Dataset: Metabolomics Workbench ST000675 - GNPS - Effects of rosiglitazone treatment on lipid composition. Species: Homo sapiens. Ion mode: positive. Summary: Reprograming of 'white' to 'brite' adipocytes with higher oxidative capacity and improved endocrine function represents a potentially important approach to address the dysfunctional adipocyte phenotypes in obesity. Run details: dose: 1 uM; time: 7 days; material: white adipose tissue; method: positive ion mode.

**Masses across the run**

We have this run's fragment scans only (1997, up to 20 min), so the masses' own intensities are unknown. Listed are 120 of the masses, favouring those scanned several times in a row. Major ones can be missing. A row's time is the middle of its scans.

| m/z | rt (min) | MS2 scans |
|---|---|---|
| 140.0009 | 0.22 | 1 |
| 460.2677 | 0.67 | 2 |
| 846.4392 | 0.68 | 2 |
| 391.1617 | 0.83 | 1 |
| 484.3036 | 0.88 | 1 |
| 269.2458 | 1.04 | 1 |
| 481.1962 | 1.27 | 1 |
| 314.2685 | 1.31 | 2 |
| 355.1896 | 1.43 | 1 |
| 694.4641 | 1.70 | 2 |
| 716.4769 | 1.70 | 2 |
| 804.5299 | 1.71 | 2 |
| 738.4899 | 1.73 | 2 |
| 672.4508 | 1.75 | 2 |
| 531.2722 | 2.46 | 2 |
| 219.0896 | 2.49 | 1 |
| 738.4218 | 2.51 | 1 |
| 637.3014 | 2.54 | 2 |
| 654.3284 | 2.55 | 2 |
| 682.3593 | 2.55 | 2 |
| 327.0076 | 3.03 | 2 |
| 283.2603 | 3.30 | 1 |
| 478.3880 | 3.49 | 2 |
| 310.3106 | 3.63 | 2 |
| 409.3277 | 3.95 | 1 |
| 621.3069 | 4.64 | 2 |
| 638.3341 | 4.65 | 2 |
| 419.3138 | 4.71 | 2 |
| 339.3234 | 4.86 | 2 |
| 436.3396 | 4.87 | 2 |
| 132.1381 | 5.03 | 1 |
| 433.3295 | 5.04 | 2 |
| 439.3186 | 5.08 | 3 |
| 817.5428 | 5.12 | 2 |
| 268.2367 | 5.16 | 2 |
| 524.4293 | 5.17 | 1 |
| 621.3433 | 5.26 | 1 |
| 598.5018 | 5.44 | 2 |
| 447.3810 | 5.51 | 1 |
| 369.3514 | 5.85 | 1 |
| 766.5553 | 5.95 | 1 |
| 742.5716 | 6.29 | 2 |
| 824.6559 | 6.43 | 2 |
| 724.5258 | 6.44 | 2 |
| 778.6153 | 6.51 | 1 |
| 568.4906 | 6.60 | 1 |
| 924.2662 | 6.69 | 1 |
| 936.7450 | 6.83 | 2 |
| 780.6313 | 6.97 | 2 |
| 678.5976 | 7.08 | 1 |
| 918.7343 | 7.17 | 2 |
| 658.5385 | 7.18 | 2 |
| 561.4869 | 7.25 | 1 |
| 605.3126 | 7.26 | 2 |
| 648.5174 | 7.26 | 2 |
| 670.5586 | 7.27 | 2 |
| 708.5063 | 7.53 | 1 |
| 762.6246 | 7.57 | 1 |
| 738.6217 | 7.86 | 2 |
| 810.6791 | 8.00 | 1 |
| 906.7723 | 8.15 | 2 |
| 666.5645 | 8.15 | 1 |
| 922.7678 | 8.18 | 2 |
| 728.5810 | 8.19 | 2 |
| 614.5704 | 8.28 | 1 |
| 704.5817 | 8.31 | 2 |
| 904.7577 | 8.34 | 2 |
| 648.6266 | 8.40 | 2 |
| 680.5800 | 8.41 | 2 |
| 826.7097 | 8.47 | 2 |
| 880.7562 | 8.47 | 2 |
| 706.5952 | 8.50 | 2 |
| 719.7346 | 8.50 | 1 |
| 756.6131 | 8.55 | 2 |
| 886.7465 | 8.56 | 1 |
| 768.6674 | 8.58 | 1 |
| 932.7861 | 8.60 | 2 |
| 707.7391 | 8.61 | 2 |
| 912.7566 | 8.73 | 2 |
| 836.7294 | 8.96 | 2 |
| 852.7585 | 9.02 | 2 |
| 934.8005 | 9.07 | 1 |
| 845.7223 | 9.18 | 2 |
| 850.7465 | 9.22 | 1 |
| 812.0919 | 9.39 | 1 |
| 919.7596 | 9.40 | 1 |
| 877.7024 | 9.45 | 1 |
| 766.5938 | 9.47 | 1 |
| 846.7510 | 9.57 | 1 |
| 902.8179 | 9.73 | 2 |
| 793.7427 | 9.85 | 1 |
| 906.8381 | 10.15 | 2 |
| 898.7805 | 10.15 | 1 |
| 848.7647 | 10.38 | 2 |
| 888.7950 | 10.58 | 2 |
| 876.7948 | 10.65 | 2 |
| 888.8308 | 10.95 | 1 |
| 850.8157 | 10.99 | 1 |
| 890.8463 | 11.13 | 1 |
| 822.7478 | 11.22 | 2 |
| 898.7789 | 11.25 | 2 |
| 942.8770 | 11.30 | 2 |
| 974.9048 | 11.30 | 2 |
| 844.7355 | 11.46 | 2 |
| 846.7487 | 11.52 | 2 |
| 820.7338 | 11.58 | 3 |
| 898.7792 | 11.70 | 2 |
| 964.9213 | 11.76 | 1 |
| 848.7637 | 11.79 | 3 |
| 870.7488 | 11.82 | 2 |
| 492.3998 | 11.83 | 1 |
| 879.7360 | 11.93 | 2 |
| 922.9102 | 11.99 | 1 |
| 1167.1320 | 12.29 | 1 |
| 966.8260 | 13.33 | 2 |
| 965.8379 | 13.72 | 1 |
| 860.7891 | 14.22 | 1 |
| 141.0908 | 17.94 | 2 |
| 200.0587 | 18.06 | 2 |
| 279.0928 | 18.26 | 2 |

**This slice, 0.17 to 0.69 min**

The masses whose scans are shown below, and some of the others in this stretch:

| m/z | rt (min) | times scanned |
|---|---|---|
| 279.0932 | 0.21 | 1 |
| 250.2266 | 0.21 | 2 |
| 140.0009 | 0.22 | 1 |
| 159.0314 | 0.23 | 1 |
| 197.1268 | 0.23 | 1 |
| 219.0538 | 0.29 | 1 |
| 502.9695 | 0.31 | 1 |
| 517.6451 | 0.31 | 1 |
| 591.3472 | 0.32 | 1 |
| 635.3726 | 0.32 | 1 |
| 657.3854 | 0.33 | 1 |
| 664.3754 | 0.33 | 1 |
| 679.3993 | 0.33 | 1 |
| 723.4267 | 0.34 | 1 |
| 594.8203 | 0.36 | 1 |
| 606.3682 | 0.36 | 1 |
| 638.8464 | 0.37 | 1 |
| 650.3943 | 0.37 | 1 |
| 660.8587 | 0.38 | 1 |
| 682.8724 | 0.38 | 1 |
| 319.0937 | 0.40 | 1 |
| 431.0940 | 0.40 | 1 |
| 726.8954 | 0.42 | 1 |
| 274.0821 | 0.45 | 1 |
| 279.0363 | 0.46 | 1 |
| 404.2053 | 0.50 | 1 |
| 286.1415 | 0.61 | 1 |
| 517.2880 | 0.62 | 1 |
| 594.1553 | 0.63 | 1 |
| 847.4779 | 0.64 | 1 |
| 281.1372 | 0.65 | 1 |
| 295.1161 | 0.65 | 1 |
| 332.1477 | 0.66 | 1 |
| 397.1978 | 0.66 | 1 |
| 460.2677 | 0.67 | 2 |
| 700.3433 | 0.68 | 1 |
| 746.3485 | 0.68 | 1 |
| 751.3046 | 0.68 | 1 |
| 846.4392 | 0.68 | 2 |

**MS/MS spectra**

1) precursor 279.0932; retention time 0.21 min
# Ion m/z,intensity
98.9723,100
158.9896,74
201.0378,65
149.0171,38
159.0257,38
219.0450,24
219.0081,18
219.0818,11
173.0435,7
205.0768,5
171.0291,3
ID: Ion formula C18H16OP+; adduct and structure open. This scan alone may not settle the call. Some main peaks are unassigned, so the spectrum may be mixed.

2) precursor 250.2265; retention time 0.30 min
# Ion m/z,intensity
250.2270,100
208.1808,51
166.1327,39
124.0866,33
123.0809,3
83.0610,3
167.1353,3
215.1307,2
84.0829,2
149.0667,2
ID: Likely formula C15H27N3 ([M+H]+, ion C15H28N3+).
Peaks:
  250.2270 precursor
  208.1808 C12H22N3+ (loss of C3H6)
  166.1327 C9H16N3+ (loss of C6H12)
  124.0866 C6H10N3+
  83.0610 C4H7N2+

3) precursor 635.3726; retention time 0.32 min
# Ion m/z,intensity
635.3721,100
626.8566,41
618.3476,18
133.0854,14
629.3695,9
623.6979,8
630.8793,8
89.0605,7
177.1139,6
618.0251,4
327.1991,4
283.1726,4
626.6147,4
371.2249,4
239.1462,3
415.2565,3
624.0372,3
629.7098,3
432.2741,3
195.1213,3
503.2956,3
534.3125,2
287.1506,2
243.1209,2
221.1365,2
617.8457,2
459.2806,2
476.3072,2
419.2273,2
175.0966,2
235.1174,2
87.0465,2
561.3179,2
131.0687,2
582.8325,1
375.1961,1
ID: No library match. No confident formula. Precursor loses NH3 to 618.3476. Fragments with one fitting formula: 89.0605 C4H9O2+.

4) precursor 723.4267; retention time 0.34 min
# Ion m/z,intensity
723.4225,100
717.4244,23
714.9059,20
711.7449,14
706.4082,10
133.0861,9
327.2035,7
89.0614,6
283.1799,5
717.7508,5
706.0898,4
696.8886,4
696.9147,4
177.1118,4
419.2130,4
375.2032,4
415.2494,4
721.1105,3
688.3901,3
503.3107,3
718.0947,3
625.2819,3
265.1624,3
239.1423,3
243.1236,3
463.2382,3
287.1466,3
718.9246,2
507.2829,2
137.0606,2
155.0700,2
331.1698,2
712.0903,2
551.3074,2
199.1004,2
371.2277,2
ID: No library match. No confident formula. Precursor loses NH3 to 706.4082, H2O + NH3 to 688.3901.

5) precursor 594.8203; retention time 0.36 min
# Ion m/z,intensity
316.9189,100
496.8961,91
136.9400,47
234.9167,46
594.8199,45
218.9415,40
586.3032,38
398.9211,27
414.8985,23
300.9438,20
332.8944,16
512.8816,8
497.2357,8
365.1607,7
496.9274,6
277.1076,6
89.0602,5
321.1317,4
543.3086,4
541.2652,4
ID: Likely inorganic or metal-containing ion.

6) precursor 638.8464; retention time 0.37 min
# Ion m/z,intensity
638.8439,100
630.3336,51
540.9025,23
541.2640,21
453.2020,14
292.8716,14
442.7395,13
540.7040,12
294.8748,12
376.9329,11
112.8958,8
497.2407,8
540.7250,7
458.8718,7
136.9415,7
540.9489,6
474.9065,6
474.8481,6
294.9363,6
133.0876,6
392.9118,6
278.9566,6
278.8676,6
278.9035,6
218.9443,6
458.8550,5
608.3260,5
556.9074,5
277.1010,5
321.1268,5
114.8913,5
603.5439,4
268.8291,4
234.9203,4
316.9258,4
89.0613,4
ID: Likely inorganic or metal-containing ion. This scan alone may not settle the call.

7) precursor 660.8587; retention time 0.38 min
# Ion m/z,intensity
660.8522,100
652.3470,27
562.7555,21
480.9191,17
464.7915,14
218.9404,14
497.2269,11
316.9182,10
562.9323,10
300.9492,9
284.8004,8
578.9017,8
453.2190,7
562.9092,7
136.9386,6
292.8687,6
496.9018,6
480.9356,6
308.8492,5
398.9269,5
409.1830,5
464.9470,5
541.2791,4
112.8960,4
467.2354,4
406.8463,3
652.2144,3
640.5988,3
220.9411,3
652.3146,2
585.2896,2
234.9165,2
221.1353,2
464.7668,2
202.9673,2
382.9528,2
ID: Likely inorganic or metal-containing ion. This scan alone may not settle the call.

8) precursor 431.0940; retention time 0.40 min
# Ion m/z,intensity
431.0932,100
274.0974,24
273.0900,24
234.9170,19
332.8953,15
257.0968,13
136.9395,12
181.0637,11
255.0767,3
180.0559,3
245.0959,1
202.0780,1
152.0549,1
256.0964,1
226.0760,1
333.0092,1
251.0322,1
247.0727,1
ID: [M+H]+ of C25H18O5S; best candidate, uncertain: O=C1C=CC(=C(c2ccc(O)cc2)c2ccccc2S(=O)(=O)Oc2ccccc2)C=C1. This scan alone may not settle the call.
Chance of each structure for C25H18O5S [M+H]+:
  O=C1C=CC(=C(c2ccc(O)cc2)c2ccccc2S(=O)(=O)Oc2ccccc2)C=C1 (0.56)
  none of these (0.44)
Peaks:
  431.0932 precursor
  273.0900 C19H13O2+
  257.0968 C19H13O+
  245.0959 C18H13O+
  181.0637 C13H9O+

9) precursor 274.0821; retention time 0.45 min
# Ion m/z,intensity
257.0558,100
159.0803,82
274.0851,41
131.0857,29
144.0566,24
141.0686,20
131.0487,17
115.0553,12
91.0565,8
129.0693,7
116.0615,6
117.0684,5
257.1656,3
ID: Ion formula probably C11H17NO5P+.
Peaks:
  274.0851 precursor
  257.0558 C11H14O5P+ (loss of NH3)
  131.0857 C10H11+
  131.0487 C9H7O+
  129.0693 C10H9+
  115.0553 C9H7+

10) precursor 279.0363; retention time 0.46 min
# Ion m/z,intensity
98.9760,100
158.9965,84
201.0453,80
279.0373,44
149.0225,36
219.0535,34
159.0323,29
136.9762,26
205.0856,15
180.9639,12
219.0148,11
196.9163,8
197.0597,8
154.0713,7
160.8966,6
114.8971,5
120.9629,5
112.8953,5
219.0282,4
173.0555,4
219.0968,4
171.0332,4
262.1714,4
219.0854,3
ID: Probably not a sample metabolite as such: calcium adduct ion, CaC8H15O8+.

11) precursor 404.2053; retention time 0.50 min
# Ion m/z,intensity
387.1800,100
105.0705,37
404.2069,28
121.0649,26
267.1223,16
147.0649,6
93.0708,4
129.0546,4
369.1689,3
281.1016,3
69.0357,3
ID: Likely formula C22H26O6 ([M+NH4]+, ion C22H30NO6+).
Chance of each structure for C22H26O6 [M+NH4]+:
  Cc1ccc(C2OC3COC(c4ccc(C)cc4)OC3C(C(O)CO)O2)cc1 (0.47)
  Cc1cccc(C2OC3COC(c4cccc(C)c4)OC3C(C(O)CO)O2)c1 (0.06)
  Cc1ccccc1C1OC2COC(c3ccccc3C)OC2C(C(O)CO)O1 (0.05)
  Cc1ccc(C2OCC(C3OC(c4ccc(C)cc4)OC3C(O)CO)O2)cc1 (0.04)
  none of these (0.38)
Peaks:
  404.2069 precursor
  387.1800 C22H27O6+ (loss of NH3)
  267.1223 C14H19O5+
  147.0649 C6H11O4+
  129.0546 C6H9O3+
  121.0649 C8H9O+
  105.0705 C8H9+
  93.0708 C7H9+

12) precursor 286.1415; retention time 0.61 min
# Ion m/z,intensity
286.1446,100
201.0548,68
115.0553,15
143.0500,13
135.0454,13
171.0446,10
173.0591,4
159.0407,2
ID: Level 2: Piperine | C17H19NO3 | [M+H]+ | O=C(C=CC=Cc1ccc2c(c1)OCO2)N1CCCCC1.
Peaks:
  286.1446 precursor
  201.0548 C12H9O3+ (*C(=O)C=CC=Cc1ccc2c(c1)OCO2)
  173.0591 C11H9O2+ (*C=CC=Cc1ccc2c(c1)OCO2)
  171.0446 C11H7O2+
  143.0500 C10H7O+
  135.0454 C8H7O2+
  115.0553 C9H7+

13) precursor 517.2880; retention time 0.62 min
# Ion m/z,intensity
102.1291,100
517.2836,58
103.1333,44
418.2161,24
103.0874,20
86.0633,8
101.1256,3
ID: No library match. No confident formula. Fragments with one fitting formula: 103.0874 C4H11N2O+, 102.1291 C6H16N+.

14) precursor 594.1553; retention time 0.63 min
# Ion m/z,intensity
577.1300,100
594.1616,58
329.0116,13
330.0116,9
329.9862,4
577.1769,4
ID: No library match. Candidate ion formulas, none certain: C30H28NO12+ 0.27. Precursor loses NH3 to 577.1300.

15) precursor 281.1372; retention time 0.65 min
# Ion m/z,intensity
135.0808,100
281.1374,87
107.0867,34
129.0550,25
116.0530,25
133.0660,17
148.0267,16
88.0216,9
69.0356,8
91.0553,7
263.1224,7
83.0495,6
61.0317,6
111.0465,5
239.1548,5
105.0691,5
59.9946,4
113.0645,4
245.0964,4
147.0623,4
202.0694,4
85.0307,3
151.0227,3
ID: Ion formula C15H21O5+; adduct and structure open. This scan alone may not settle the call.
Peaks:
  281.1374 precursor
  135.0808 C9H11O+
  133.0660 C9H9O+
  129.0550 C6H9O3+
  107.0867 C8H11+
  105.0691 C8H9+
  91.0553 C7H7+
  83.0495 C5H7O+

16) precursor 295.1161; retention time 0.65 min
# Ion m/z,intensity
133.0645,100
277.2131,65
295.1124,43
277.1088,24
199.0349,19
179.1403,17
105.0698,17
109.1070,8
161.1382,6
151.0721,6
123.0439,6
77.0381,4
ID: Ion formula C15H19O6+; adduct and structure open. This scan alone may not settle the call.
Peaks:
  277.1088 C15H17O5+ (loss of H2O)
  133.0645 C9H9O+
  123.0439 C7H7O2+
  105.0698 C8H9+
  77.0381 C6H5+

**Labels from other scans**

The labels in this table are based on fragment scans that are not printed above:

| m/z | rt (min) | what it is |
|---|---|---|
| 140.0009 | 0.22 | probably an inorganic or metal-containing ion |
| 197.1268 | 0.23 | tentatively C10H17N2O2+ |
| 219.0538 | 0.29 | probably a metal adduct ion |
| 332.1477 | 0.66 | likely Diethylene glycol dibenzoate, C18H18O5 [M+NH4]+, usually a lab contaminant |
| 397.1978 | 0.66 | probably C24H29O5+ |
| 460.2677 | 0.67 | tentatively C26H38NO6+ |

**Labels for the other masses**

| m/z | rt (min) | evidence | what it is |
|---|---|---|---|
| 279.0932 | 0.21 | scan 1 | probably C18H16OP+ (the spectrum may be mixed) |
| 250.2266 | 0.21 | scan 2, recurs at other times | probably C15H27N3 [M+H]+ (perhaps background, or a peak's tail) |
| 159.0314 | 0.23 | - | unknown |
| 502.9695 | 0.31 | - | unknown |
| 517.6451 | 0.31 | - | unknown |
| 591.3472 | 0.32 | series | probably a PEG-type polymer or detergent, in a series 44.026 Da apart in neutral mass |
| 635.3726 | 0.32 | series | probably a PEG-type polymer or detergent, in a series 44.026 Da apart in neutral mass |
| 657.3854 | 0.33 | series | probably a PEG-type polymer or detergent, in a series 44.026 Da apart in neutral mass |
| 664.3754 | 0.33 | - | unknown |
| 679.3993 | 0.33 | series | probably a PEG-type polymer or detergent, in a series 44.026 Da apart in neutral mass |
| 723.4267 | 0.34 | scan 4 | unknown |
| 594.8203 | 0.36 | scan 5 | probably an inorganic or metal-containing ion, in a PEG-type series, so probably a contaminant |
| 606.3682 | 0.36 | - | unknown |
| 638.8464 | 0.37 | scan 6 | probably an inorganic or metal-containing ion, in a PEG-type series, so probably a contaminant |
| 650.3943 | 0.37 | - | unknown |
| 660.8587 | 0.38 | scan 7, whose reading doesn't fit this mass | probably a PEG-type polymer or detergent, in a series 44.026 Da apart in neutral mass |
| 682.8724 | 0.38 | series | probably a PEG-type polymer or detergent, in a series 44.026 Da apart in neutral mass |
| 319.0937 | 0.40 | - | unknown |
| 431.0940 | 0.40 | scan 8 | tentatively O=C1C=CC(=C(c2ccc(O)cc2)c2ccccc2S(=O)(=O)Oc2ccccc2)C=C1, C25H18O5S [M+H]+, usually a lab contaminant |
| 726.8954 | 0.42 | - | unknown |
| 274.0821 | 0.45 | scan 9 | tentatively C11H17NO5P+ |
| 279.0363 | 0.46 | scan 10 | probably a calcium adduct ion |
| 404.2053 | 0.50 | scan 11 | probably C22H26O6 [M+NH4]+ |
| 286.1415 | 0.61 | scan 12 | putatively Piperine, C17H19NO3 [M+H]+ |
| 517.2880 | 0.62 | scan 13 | unknown |
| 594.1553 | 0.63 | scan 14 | unknown |
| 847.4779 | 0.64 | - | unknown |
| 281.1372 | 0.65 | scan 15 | probably C15H21O5+ |
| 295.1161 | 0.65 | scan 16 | probably C15H19O6+ |
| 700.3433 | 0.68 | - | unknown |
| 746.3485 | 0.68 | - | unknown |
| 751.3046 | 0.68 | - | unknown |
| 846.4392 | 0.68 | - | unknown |